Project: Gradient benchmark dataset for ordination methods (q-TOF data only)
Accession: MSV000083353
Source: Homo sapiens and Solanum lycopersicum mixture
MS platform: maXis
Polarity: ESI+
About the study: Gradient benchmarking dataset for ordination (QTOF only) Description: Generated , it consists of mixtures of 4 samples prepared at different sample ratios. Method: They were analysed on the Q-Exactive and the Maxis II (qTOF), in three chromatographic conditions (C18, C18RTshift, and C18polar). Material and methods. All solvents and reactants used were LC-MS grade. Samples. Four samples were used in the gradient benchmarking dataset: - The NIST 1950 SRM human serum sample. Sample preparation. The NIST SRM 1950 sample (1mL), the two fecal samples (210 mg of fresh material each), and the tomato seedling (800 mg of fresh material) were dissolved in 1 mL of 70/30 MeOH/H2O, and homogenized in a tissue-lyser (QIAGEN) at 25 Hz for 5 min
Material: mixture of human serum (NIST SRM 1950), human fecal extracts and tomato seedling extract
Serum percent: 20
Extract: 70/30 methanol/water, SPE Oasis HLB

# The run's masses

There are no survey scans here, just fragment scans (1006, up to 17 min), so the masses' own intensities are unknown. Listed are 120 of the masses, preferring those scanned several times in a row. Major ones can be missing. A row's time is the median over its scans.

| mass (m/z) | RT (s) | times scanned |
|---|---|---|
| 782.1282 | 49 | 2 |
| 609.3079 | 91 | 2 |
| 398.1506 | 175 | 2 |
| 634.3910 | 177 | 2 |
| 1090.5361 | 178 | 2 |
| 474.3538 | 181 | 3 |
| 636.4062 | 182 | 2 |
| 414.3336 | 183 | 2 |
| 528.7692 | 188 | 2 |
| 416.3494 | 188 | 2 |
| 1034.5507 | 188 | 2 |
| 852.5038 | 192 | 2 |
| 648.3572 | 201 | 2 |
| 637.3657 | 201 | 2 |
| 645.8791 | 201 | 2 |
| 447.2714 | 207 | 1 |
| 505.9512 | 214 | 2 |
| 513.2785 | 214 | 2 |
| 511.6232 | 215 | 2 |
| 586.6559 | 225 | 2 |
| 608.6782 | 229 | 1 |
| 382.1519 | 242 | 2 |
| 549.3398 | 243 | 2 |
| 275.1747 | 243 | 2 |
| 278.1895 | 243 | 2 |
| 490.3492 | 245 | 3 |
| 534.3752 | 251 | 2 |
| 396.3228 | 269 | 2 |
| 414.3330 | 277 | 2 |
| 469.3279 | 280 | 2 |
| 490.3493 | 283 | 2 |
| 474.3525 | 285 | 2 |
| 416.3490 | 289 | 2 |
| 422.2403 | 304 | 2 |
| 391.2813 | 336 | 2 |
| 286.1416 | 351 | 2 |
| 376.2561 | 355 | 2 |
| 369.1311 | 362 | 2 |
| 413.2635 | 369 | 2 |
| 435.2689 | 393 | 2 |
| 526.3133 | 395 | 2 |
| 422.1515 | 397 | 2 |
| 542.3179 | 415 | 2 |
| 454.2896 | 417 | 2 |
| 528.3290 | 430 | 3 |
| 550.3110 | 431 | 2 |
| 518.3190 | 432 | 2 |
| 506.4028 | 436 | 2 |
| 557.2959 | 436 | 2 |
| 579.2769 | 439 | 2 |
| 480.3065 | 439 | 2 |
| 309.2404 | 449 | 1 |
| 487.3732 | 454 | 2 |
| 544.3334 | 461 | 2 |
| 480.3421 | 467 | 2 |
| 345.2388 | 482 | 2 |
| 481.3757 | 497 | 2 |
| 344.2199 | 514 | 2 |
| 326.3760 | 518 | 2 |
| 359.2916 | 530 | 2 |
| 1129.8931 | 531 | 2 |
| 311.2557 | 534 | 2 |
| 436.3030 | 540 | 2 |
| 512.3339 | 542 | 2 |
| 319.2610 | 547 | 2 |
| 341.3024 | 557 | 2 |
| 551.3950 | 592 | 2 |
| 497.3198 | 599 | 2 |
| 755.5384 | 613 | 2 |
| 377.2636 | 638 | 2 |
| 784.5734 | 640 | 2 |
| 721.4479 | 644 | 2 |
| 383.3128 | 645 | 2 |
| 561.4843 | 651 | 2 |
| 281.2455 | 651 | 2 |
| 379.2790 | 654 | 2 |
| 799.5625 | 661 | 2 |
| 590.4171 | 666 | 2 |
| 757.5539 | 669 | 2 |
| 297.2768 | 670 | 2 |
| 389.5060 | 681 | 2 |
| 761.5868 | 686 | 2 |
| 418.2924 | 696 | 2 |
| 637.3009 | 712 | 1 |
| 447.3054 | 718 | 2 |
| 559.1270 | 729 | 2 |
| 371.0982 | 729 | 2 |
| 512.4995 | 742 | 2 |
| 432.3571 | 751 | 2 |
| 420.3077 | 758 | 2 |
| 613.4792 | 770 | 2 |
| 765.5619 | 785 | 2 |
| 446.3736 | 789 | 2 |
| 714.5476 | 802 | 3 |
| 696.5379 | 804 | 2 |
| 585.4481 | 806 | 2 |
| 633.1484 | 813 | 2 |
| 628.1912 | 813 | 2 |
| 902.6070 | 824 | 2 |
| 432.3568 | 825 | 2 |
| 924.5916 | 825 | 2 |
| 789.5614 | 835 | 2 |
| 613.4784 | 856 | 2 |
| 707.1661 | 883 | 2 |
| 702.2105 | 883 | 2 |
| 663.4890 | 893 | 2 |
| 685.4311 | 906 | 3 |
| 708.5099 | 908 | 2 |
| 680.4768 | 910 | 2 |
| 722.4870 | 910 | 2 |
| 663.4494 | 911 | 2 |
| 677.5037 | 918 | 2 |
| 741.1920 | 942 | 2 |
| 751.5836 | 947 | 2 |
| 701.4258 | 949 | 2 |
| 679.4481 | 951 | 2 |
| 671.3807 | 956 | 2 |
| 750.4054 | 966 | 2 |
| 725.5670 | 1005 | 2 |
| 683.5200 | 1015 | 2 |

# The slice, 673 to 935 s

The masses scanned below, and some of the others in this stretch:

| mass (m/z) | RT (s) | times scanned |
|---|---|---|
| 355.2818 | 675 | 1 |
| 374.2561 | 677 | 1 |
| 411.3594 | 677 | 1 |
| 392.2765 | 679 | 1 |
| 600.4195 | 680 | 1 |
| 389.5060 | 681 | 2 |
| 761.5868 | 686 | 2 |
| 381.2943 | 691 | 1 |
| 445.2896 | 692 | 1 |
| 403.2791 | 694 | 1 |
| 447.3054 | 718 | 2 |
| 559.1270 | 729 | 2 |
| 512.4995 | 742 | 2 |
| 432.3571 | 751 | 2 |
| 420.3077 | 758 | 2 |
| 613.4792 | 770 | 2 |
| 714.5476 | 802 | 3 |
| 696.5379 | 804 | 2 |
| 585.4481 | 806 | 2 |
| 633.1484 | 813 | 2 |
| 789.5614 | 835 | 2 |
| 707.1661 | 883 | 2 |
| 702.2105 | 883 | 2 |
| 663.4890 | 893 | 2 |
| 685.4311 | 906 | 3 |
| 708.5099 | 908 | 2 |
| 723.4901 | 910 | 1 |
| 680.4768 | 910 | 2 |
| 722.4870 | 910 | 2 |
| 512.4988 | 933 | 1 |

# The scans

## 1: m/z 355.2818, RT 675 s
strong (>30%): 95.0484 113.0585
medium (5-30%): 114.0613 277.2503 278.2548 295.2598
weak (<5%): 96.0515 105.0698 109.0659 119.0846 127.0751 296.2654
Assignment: Tentative composition C21H39O4+. Another ion of the same compound would help confirm this.
Assigned peaks: 95.0484 = C6H7O+; 113.0585 = C6H9O2+

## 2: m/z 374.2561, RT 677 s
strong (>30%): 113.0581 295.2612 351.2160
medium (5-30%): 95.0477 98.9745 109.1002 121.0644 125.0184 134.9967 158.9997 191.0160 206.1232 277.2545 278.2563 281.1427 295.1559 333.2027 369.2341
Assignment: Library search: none. Formula: undetermined. Small ions: 121.0644 C8H9O+, 109.1002 C8H13+.

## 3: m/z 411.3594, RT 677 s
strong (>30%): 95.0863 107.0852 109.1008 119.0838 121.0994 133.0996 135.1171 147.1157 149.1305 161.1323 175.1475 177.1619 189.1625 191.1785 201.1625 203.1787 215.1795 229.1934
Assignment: Ion C29H47O+, likely [M+H]+ of C29H46O; structure open.
Assigned peaks: 107.0852 = C8H11+; 109.1008 = C8H13+; 135.1171 = C10H15+; 147.1157 = C11H15+; 161.1323 = C12H17+; 175.1475 = C13H19+; 189.1625 = C14H21+; 191.1785 = C14H23+; 201.1625 = C15H21+; 203.1787 = C15H23+; 215.1795 = C16H23+
Chance of each structure for C29H46O [M+H]+: 0.26 CC1(C)CCC2CCC3(C)C(=CCC4C5(C)CCC(=O)C(C)(C)C5CCC43C)C2C1; 0.03 CC1CCC2(C)CCC3(C)C(=CCC4C5(C)CCC(=O)C(C)C5CCC43C)C2C1C; 0.71 other

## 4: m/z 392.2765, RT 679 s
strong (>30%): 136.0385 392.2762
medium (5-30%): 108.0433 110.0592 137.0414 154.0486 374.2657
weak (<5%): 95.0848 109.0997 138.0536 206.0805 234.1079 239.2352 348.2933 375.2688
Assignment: Tentative composition C23H38NO4+. This scan alone may not settle the call.
Assigned peaks: 108.0433 = C6H6NO+; 110.0592 = C6H8NO+; 136.0385 = C7H6NO2+; 138.0536 = C7H8NO2+; 154.0486 = C7H8NO3+; 392.2762 = C23H38NO4+ precursor

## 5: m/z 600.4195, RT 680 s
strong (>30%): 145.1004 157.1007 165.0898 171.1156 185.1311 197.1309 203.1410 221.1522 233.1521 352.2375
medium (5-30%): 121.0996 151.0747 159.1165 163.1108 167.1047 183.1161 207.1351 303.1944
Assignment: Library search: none. Formula: undetermined. Small ions: 159.1165 C12H15+, 157.1007 C12H13+, 145.1004 C11H13+.

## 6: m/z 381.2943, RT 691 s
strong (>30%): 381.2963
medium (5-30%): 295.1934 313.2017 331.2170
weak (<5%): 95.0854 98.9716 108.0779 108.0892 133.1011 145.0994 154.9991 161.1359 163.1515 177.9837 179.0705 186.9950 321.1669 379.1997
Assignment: The ion is C21H42NaO4+. Another ion of the same compound would help confirm this.

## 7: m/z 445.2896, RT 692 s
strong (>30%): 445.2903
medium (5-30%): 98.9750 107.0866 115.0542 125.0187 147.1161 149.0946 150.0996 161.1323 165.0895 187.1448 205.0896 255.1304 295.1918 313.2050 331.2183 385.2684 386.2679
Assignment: Tentative composition C25H42NaO5+.

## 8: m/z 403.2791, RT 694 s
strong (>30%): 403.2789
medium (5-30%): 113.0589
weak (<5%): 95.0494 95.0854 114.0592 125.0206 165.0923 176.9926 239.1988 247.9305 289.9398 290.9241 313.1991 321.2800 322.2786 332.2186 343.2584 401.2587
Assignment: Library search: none. Formula: undetermined. Small ions: 95.0854 C7H11+, 95.0494 C6H7O+.

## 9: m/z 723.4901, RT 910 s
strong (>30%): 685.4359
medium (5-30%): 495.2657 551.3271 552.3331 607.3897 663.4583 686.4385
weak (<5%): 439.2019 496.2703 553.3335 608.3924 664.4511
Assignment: Tentative composition C41H72O8P+. The call may need more than this one scan. Much of the strong signal is not assigned to this ion.

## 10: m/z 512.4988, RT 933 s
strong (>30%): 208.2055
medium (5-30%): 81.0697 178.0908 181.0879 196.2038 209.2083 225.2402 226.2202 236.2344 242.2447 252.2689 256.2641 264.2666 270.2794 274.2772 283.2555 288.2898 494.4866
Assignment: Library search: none. Tentative formulas, best first: C32H66NO3+, score 0.77. Top candidate: [M+H]+ of C32H65NO3. If C32H66NO3+: fragment formulas: 288.2898 C17H38NO2+, 270.2794 C17H36NO+, 208.2055 C14H26N+, 81.0697 C6H9+.

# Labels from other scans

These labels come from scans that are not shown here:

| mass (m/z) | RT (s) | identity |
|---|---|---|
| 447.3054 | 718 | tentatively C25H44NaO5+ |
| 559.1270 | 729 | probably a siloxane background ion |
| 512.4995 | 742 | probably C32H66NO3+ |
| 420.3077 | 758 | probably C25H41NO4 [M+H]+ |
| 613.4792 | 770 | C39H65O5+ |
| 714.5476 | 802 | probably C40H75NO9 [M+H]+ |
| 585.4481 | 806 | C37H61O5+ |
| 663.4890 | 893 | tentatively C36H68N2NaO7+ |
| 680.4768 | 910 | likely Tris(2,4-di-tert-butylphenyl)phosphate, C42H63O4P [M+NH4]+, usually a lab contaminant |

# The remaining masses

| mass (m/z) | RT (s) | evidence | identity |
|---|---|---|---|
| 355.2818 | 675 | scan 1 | tentatively C21H39O4+ |
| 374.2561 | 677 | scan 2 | unknown |
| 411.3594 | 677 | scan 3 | probably C29H46O [M+H]+ |
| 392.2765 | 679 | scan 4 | tentatively C23H38NO4+ |
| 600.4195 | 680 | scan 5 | unknown |
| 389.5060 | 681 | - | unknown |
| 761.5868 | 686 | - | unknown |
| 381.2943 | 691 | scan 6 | probably C21H42NaO4+ |
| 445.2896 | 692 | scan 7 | tentatively C25H42NaO5+ |
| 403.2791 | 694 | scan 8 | unknown |
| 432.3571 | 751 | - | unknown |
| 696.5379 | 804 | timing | probably [M+H-H2O]+ of the molecule that gives 714.5476 (C40H75NO9) |
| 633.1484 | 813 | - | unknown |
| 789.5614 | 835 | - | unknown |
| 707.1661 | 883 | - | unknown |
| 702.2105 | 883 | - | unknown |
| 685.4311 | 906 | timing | probably [M+Na]+ of the molecule that gives 680.4768 (likely Tris(2,4-di-tert-butylphenyl)phosphate), usually a lab contaminant |
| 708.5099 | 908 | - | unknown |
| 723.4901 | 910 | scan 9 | tentatively C41H72O8P+ (the spectrum may be mixed) |
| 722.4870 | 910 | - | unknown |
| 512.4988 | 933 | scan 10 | unknown |

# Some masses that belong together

- At 802 s, 2 masses probably come from one molecule, C40H75NO9: 714.5476 [M+H]+ and 696.5379 [M+H-H2O]+.
- At 910 s, 2 masses probably come from one molecule, likely Tris(2,4-di-tert-butylphenyl)phosphate (C42H63O4P), usually a lab contaminant: 680.4768 [M+NH4]+ and 685.4311 [M+Na]+.